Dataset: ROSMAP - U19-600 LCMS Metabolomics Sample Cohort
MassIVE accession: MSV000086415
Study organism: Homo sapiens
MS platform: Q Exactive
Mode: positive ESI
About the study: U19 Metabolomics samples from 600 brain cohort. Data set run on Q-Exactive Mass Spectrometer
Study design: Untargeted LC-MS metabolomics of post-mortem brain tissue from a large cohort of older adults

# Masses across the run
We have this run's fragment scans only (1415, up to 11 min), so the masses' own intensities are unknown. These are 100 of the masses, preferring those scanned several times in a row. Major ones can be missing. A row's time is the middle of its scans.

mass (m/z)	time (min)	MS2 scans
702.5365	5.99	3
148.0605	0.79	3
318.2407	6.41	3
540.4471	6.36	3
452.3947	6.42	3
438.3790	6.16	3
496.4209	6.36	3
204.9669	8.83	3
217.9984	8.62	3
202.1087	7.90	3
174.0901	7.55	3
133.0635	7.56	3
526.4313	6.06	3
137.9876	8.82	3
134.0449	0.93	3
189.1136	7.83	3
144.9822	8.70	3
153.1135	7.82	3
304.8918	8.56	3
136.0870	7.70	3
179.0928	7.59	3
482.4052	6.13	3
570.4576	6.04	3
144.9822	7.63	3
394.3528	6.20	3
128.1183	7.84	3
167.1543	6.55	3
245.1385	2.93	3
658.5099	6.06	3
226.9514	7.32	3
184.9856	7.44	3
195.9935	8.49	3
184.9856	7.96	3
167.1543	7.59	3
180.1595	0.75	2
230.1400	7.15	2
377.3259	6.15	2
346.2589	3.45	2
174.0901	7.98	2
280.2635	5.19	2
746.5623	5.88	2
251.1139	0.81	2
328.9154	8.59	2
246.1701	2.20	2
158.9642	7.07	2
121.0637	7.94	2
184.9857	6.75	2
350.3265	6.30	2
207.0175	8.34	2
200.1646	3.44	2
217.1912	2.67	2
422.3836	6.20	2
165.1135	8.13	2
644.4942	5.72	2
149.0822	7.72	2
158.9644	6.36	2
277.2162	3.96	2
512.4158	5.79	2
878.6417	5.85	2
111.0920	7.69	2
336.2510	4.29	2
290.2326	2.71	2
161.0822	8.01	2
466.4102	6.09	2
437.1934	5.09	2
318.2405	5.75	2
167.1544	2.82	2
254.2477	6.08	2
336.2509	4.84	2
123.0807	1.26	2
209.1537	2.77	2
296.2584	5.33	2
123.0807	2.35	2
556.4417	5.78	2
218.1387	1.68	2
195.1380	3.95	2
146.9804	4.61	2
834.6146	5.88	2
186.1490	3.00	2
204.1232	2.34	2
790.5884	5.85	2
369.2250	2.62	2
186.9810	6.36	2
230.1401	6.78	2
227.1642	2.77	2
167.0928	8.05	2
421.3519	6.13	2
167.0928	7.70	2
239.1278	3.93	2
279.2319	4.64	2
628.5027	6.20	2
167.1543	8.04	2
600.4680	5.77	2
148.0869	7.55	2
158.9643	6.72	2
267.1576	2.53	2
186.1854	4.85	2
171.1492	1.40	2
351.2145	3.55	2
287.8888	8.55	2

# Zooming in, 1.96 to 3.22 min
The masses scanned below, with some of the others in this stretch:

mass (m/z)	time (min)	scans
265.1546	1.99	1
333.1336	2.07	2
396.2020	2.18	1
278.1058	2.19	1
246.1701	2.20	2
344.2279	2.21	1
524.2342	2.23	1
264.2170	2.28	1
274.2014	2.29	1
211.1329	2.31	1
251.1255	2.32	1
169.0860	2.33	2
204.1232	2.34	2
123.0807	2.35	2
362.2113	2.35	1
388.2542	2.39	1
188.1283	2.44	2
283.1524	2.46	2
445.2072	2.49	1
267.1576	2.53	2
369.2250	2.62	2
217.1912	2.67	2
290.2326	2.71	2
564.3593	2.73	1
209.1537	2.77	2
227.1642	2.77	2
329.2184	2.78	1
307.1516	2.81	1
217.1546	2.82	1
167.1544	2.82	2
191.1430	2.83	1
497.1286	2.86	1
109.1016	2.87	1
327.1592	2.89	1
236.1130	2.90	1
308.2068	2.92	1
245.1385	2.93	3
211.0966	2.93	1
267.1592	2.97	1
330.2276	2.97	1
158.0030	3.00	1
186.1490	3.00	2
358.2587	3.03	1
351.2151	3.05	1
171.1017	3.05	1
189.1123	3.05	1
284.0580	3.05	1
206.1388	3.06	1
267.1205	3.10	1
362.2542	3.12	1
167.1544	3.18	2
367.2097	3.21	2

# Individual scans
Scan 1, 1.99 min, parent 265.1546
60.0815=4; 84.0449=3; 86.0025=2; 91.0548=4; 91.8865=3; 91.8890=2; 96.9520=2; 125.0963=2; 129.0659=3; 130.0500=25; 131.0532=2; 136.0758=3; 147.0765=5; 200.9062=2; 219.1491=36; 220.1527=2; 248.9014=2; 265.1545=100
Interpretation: Ion C14H21N2O3+, likely [M+H]+ of C14H20N2O3; structure open. Likely class: Carboxylic acids and derivatives.
Structure candidates for C14H20N2O3 [M+H]+, most likely first: CC(Cc1ccccc1)NC(CCC(N)=O)C(=O)O (in silico), p=0.17 | other, p=0.83
Fragment ions: 60.0815 C3H10N+ | 84.0449 C4H6NO+ | 91.0548 C7H7+ | 125.0963 C8H13O+ | 129.0659 C5H9N2O2+ | 130.0500 C5H8NO3+ | 136.0758 C8H10NO+ | 147.0765 C5H11N2O3+ | 219.1491 C13H19N2O+ loss of CH2O2 | 265.1545 C14H21N2O3+ precursor

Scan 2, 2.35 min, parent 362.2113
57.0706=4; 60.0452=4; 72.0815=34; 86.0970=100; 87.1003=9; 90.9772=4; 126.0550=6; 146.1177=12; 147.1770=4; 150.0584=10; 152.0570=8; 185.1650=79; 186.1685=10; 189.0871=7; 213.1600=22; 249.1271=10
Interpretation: Ion C16H32N3O4S+, likely [M+H]+ of C16H31N3O4S; structure open. Likely class: Polypeptides.
Structure candidates for C16H31N3O4S [M+H]+, most likely first: Ile-Val-Met, CCC(C)C(N)C(=O)NC(C(=O)NC(CCSC)C(=O)O)C(C)C, p=0.19 | Leu-Val-Met, CSCCC(NC(=O)C(NC(=O)C(N)CC(C)C)C(C)C)C(=O)O, p=0.05 | Val-Ile-Met, CCC(C)C(NC(=O)C(N)C(C)C)C(=O)NC(CCSC)C(=O)O, p=0.04 | other, p=0.72
Fragment ions: 57.0706 C4H9+ | 60.0452 C2H6NO+ | 72.0815 C4H10N+ | 86.0970 C5H12N+ | 126.0550 C6H8NO2+ | 146.1177 C7H16NO2+ | 150.0584 C5H12NO2S+ | 185.1650 C10H21N2O+ | 189.0871 C7H13N2O4+ | 213.1600 C11H21N2O2+ | 249.1271 C10H21N2O3S+

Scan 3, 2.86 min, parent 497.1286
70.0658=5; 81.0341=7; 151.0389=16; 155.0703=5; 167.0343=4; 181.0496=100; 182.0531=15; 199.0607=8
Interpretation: [M+H]+ of C22H24O13; a weak lead is COc1cc(C(=O)OCC2OC(Oc3cc(C(=O)O)ccc3O)C(O)C(O)C2O)cc(OC)c1O or something close to it. Likely class: Tannins.
Fragment ions: 81.0341 C5H5O+ | 151.0389 C8H7O3+ | 155.0703 C8H11O3+ | 167.0343 C8H7O4+ | 181.0496 C9H9O4+ | 199.0607 C9H11O5+

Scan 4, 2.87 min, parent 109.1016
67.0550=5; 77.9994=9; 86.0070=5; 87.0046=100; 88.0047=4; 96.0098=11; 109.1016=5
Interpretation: Composition C8H13+; not identified further. This scan alone may not settle the call. Much of the strong signal is not assigned to this ion.

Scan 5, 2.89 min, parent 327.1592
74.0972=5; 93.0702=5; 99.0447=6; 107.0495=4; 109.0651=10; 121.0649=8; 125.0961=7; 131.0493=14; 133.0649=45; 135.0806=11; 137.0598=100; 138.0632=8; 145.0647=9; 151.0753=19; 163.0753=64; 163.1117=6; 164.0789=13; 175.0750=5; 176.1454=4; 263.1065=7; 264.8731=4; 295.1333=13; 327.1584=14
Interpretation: Composition C20H23O4+; not identified further.
Fragment ions: 93.0702 C7H9+ | 99.0447 C5H7O2+ | 107.0495 C7H7O+ | 109.0651 C7H9O+ | 121.0649 C8H9O+ | 125.0961 C8H13O+ | 131.0493 C9H7O+ | 133.0649 C9H9O+ | 135.0806 C9H11O+ | 137.0598 C8H9O2+ | 145.0647 C10H9O+ | 151.0753 C9H11O2+ | 163.0753 C10H11O2+ | 163.1117 C11H15O+ | 175.0750 C11H11O2+ | 263.1065 C18H15O2+ | 295.1333 C19H19O3+ loss of CH4O | 327.1584 C20H23O4+ precursor

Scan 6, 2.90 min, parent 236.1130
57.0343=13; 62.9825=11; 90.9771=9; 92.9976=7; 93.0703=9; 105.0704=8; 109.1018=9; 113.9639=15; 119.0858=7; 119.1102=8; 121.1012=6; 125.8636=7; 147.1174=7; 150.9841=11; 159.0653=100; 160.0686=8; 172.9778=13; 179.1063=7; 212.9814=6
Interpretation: Likely triacetin, CC(=O)OCC(COC(C)=O)OC(C)=O (C9H14O6, [M+NH4]+).
Structure candidates for C9H14O6 [M+NH4]+, most likely first: triacetin, CC(=O)OCC(COC(C)=O)OC(C)=O, p=0.83 | other, p=0.17
Fragment ions: 57.0343 C3H5O+ | 93.0703 C7H9+ | 105.0704 C8H9+ | 109.1018 C8H13+ | 159.0653 C7H11O4+ loss of C2H7NO2

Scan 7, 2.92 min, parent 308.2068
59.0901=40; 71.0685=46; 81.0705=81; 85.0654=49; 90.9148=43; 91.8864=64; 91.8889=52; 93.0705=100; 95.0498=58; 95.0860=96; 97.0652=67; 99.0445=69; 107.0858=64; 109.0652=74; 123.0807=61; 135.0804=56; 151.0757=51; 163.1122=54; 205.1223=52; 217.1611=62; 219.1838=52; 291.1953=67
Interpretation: Composition C14H30NO6+; not identified further. This scan alone may not settle the call.
Fragment ions: 81.0705 C6H9+ | 85.0654 C5H9O+ | 93.0705 C7H9+ | 95.0498 C6H7O+ | 95.0860 C7H11+ | 97.0652 C6H9O+ | 99.0445 C5H7O2+ | 107.0858 C8H11+ | 109.0652 C7H9O+ | 123.0807 C8H11O+ | 135.0804 C9H11O+ | 151.0757 C9H11O2+ | 163.1122 C11H15O+ | 205.1223 C13H17O2+

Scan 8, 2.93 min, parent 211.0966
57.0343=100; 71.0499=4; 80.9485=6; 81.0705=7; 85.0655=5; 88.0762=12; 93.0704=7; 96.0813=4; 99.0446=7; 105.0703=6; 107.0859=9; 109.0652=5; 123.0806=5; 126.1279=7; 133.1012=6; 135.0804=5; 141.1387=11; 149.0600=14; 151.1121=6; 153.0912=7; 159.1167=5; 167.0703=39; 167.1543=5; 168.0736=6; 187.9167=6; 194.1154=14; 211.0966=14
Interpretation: Ion C11H15O4+, likely [M+H]+ of C11H14O4; structure open.
Fragment ions: 57.0343 C3H5O+ | 71.0499 C4H7O+ | 81.0705 C6H9+ | 85.0655 C5H9O+ | 93.0704 C7H9+ | 99.0446 C5H7O2+ | 105.0703 C8H9+ | 107.0859 C8H11+ | 109.0652 C7H9O+ | 123.0806 C8H11O+ loss of C3H4O3 | 133.1012 C10H13+ loss of CH2O4 | 135.0804 C9H11O+ loss of C2H4O3 | 149.0600 C9H9O2+ loss of C2H6O2 | 153.0912 C9H13O2+ loss of C2H2O2 | 167.0703 C9H11O3+ loss of C2H4O | 211.0966 C11H15O4+ precursor

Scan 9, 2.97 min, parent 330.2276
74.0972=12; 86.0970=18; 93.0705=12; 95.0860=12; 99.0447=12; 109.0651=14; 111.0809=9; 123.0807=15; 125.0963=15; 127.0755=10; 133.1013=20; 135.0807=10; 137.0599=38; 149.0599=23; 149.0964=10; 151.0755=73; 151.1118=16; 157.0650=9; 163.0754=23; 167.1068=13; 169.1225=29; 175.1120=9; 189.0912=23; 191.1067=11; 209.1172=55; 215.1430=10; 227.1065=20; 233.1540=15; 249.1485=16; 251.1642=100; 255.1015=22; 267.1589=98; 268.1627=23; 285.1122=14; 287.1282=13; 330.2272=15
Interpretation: Ion C17H32NO5+, likely [M+NH4]+ of C17H28O5; structure open.
Structure candidates for C17H28O5 [M+NH4]+, most likely first: Arteether, CCOC1OC2OC3(C)CCC4C(C)CCC(C1C)C24OO3, p=0.12 | other, p=0.88
Fragment ions: 93.0705 C7H9+ | 95.0860 C7H11+ | 99.0447 C5H7O2+ | 109.0651 C7H9O+ | 111.0809 C7H11O+ | 123.0807 C8H11O+ | 125.0963 C8H13O+ | 127.0755 C7H11O2+ | 133.1013 C10H13+ | 135.0807 C9H11O+ | 137.0599 C8H9O2+ | 149.0599 C9H9O2+ | 149.0964 C10H13O+ | 151.0755 C9H11O2+ | 151.1118 C10H15O+ | 157.0650 C11H9O+ | 163.0754 C10H11O2+ | 167.1068 C10H15O2+ | 169.1225 C10H17O2+ | 175.1120 C12H15O+ | 215.1430 C15H19O+ | 233.1540 C15H21O2+ | 249.1485 C15H21O3+ | 251.1642 C15H23O3+ | 267.1589 C15H23O4+ | 330.2272 C17H32NO5+ precursor

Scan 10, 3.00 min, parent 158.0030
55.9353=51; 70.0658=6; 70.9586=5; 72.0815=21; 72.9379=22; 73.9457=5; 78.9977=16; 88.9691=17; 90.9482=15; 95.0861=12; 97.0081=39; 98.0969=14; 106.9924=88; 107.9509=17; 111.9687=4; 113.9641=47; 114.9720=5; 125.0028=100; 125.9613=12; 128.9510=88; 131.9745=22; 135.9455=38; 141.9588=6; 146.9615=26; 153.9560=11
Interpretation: Reads as iron adduct ion (FeC5H10O2+). This scan alone may not settle the call.

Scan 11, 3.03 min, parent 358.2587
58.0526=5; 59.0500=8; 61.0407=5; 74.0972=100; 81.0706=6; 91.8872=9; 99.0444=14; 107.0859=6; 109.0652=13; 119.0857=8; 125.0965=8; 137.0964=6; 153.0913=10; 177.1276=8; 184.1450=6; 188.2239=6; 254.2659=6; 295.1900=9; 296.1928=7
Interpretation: Ion formula probably C19H36NO5+.
Fragment ions: 59.0500 C3H7O+ | 74.0972 C4H12N+ | 81.0706 C6H9+ | 99.0444 C5H7O2+ | 107.0859 C8H11+ | 109.0652 C7H9O+ | 119.0857 C9H11+ | 125.0965 C8H13O+ | 137.0964 C9H13O+ | 153.0913 C9H13O2+ | 177.1276 C12H17O+

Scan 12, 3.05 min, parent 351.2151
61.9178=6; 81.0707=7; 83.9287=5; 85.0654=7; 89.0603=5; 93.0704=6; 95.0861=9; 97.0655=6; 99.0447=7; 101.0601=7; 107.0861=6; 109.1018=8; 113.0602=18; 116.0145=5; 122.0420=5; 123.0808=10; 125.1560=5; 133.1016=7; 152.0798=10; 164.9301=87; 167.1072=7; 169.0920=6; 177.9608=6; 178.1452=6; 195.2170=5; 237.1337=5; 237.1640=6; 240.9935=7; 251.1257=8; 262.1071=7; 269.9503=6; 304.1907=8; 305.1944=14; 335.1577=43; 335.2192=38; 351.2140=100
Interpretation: Small ions: 167.1072 C10H15O2+, 133.1016 C10H13+, 123.0808 C8H11O+, 113.0602 C6H9O2+, 109.1018 C8H13+, 107.0861 C8H11+, 101.0601 C5H9O2+, 99.0447 C5H7O2+, 97.0655 C6H9O+, 95.0861 C7H11+, 93.0704 C7H9+, 89.0603 C4H9O2+, 85.0654 C5H9O+. No confident formula. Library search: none.

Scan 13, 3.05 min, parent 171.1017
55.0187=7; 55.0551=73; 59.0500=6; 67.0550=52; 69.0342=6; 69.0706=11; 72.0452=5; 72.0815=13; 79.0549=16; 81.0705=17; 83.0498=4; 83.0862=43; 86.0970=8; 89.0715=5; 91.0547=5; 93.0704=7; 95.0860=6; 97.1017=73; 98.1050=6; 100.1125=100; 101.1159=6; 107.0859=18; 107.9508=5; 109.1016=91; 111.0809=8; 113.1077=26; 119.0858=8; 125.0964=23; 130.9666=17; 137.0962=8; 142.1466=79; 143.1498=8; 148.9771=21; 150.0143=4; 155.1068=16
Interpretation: Ion C9H15O3+, likely [M+H]+ of C9H14O3; structure open.
Fragment ions: 55.0187 C3H3O+ | 55.0551 C4H7+ | 59.0500 C3H7O+ | 67.0550 C5H7+ | 69.0342 C4H5O+ | 69.0706 C5H9+ | 79.0549 C6H7+ loss of C3H8O3 | 81.0705 C6H9+ loss of C3H6O3 | 83.0498 C5H7O+ loss of C4H8O2 | 83.0862 C6H11+ loss of C3H4O3 | 91.0547 C7H7+ | 93.0704 C7H9+ loss of C2H6O3 | 95.0860 C7H11+ loss of C2H4O3 | 97.1017 C7H13+ loss of C2H2O3 | 107.0859 C8H11+ loss of CH2O2 + H2O | 109.1016 C8H13+ loss of CH2O3 | 111.0809 C7H11O+ loss of C2H4O2 | 125.0964 C8H13O+ loss of CH2O2

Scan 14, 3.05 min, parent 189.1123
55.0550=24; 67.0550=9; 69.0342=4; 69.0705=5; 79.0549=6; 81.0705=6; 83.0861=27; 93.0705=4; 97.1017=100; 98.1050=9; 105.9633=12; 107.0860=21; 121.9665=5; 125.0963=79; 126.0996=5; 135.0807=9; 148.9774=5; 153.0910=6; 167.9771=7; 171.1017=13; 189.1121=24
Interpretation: Putatively Azelaic acid (C9H16O4, [M+H]+): C(CCCCC(=O)O)CCC(=O)O. Compound class: Lipids and lipid-like molecules / Fatty Acyls.
Fragment ions: 55.0550 C4H7+ | 67.0550 C5H7+ | 69.0342 C4H5O+ | 69.0705 C5H9+ | 79.0549 C6H7+ | 81.0705 C6H9+ | 83.0861 C6H11+ | 93.0705 C7H9+ | 97.1017 C7H13+ loss of C2H4O4 | 107.0860 C8H11+ | 125.0963 C8H13O+ loss of CH2O2 + H2O | 135.0807 C9H11O+ loss of 3 H2O | 153.0910 C9H13O2+ loss of 2 H2O | 171.1017 C9H15O3+ loss of H2O | 189.1121 C9H17O4+ precursor

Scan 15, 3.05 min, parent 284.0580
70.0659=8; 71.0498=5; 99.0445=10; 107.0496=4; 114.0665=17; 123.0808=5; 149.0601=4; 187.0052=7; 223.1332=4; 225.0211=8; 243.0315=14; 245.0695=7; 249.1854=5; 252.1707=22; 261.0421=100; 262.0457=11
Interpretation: Small ions: 123.0808 C8H11O+, 99.0445 C5H7O2+. No confident formula. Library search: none.

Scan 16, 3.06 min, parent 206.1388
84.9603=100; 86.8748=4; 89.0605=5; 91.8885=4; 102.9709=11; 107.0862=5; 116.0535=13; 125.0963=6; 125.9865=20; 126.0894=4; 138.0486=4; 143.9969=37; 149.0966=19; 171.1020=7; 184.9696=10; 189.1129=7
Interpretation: Elutes with scan 14, and together they fit one molecule, C9H16O4, as [M+H]+ there and [M+NH4]+ here. That would make the ion C9H20NO4+.

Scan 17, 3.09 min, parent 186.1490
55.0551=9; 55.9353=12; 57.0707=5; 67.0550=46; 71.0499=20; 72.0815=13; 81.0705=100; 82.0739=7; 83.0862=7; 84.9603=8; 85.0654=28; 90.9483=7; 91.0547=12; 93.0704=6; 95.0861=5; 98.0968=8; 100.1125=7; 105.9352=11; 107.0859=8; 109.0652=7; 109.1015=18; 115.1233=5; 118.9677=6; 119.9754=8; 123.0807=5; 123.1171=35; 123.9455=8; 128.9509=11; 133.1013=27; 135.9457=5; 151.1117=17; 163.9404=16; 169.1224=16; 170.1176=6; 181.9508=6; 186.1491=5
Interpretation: Ion C10H20NO2+, likely [M+NH4]+ of C10H16O2; structure open.
Fragment ions: 55.0551 C4H7+ | 57.0707 C4H9+ | 67.0550 C5H7+ | 71.0499 C4H7O+ | 81.0705 C6H9+ | 83.0862 C6H11+ | 85.0654 C5H9O+ | 91.0547 C7H7+ | 93.0704 C7H9+ | 95.0861 C7H11+ loss of C3H9NO2 | 107.0859 C8H11+ | 109.0652 C7H9O+ | 109.1015 C8H13+ loss of C2H7NO2 | 123.0807 C8H11O+ | 123.1171 C9H15+ loss of CH5NO2 | 133.1013 C10H13+ loss of 2 H2O + NH3 | 151.1117 C10H15O+ loss of H2O + NH3 | 169.1224 C10H17O2+ loss of NH3 | 170.1176 C9H16NO2+ loss of CH4 | 186.1491 C10H20NO2+ precursor

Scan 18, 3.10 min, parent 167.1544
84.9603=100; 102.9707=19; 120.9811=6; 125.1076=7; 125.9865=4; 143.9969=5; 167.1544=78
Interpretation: Ion formula probably C10H19N2+. The call may need more than this one scan. Much of the strong signal is not assigned to this ion.

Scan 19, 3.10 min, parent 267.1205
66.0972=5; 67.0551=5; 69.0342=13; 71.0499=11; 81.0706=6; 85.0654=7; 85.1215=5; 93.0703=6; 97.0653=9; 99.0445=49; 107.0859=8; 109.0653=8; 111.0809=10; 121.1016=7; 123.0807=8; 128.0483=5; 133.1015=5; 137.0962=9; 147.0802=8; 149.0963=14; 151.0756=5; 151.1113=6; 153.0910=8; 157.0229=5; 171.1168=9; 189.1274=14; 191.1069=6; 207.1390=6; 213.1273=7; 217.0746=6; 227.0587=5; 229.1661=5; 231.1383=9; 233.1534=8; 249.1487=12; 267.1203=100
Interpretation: Ion C12H20NaO5+, likely [M+Na]+ of C12H20O5; structure open. This scan alone may not settle the call.
Fragment ions: 67.0551 C5H7+ | 69.0342 C4H5O+ | 71.0499 C4H7O+ | 81.0706 C6H9+ | 85.0654 C5H9O+ | 93.0703 C7H9+ | 97.0653 C6H9O+ | 99.0445 C5H7O2+ | 107.0859 C8H11+ | 109.0653 C7H9O+ | 111.0809 C7H11O+ | 121.1016 C9H13+ | 123.0807 C8H11O+ | 133.1015 C10H13+ | 137.0962 C9H13O+ | 147.0802 C10H11O+ | 149.0963 C10H13O+ | 151.0756 C9H11O2+ | 151.1113 C10H15O+ | 153.0910 C9H13O2+ | 191.1069 C12H15O2+ | 267.1203 C12H20NaO5+ precursor

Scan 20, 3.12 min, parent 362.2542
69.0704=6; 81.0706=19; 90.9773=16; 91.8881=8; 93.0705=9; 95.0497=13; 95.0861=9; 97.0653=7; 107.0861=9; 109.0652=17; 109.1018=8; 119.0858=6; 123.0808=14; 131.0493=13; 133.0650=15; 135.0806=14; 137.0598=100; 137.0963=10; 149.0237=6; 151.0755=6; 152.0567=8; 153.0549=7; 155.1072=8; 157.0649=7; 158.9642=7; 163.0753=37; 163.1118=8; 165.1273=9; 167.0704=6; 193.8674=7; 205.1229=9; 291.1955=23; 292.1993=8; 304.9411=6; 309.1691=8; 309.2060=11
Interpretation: Ion formula probably C18H36NO6+.
Fragment ions: 69.0704 C5H9+ | 81.0706 C6H9+ | 93.0705 C7H9+ | 95.0497 C6H7O+ | 95.0861 C7H11+ | 97.0653 C6H9O+ | 107.0861 C8H11+ | 109.0652 C7H9O+ | 109.1018 C8H13+ | 119.0858 C9H11+ | 123.0808 C8H11O+ | 131.0493 C9H7O+ | 133.0650 C9H9O+ | 135.0806 C9H11O+ | 137.0598 C8H9O2+ | 137.0963 C9H13O+ | 149.0237 C8H5O3+ | 151.0755 C9H11O2+ | 153.0549 C8H9O3+ | 155.1072 C9H15O2+ | 157.0649 C11H9O+ | 163.0753 C10H11O2+ | 163.1118 C11H15O+ | 165.1273 C11H17O+ | 167.0704 C9H11O3+ | 291.1955 C18H27O3+ | 309.2060 C18H29O4+ loss of 2 H2O + NH3

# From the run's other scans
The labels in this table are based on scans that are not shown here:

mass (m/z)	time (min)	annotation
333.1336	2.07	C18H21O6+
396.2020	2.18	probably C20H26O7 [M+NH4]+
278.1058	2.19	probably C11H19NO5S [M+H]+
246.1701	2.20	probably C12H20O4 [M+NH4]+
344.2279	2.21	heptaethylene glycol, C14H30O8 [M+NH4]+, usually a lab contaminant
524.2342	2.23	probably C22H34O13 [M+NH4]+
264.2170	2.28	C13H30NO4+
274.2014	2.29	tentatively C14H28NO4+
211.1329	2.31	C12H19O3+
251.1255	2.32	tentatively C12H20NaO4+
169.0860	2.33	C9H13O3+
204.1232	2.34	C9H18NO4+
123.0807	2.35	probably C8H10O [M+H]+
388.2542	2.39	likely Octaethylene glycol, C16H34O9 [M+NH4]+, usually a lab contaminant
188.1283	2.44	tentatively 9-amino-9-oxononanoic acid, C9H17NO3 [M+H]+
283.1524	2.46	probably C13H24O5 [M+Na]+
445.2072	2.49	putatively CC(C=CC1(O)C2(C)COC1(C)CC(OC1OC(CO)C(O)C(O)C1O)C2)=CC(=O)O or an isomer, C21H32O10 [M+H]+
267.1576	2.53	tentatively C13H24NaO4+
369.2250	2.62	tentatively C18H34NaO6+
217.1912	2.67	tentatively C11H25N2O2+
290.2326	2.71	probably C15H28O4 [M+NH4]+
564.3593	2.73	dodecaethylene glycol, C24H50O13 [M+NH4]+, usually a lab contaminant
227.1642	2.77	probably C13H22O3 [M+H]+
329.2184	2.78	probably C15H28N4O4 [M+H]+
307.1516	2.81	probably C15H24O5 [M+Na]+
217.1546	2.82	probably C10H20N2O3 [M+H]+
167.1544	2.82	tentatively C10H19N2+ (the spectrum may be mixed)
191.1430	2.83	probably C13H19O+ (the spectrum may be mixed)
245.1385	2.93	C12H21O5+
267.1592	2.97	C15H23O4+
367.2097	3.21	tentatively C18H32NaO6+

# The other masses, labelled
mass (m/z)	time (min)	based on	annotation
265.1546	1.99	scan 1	probably C14H20N2O3 [M+H]+
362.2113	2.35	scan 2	probably C16H31N3O4S [M+H]+
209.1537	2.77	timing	probably [M+H-H2O]+ of the molecule that gives 227.1642 (C13H22O3)
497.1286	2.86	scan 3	tentatively COc1cc(C(=O)OCC2OC(Oc3cc(C(=O)O)ccc3O)C(O)C(O)C2O)cc(OC)c1O or an isomer, C22H24O13 [M+H]+
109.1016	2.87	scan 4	probably C8H13+ (the spectrum may be mixed)
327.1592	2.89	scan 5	C20H23O4+
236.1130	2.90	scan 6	likely triacetin, C9H14O6 [M+NH4]+
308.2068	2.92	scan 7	probably C14H30NO6+
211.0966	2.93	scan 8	probably C11H14O4 [M+H]+
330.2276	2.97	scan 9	probably C17H28O5 [M+NH4]+
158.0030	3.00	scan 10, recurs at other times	probably an iron adduct ion (perhaps background, or a peak's tail)
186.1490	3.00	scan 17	probably C10H16O2 [M+NH4]+
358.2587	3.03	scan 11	tentatively C19H36NO5+
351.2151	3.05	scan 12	unknown
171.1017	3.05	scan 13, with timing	probably [M+H-H2O]+ of the molecule that gives 189.1123 (putatively Azelaic acid)
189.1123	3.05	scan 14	putatively Azelaic acid, C9H16O4 [M+H]+
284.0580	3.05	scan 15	unknown
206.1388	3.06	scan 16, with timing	probably [M+NH4]+ of the molecule that gives 189.1123 (putatively Azelaic acid)
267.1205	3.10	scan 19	probably C12H20O5 [M+Na]+
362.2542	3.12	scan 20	tentatively C18H36NO6+
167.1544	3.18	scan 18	tentatively C10H19N2+ (the spectrum may be mixed)

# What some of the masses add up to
- At 2.77 min, 2 masses probably come from one molecule, C13H22O3: 227.1642 [M+H]+ and 209.1537 [M+H-H2O]+.
- At 3.05 min, 3 masses probably come from one molecule, putatively Azelaic acid (C9H16O4): 189.1123 [M+H]+, 206.1388 [M+NH4]+ and 171.1017 [M+H-H2O]+.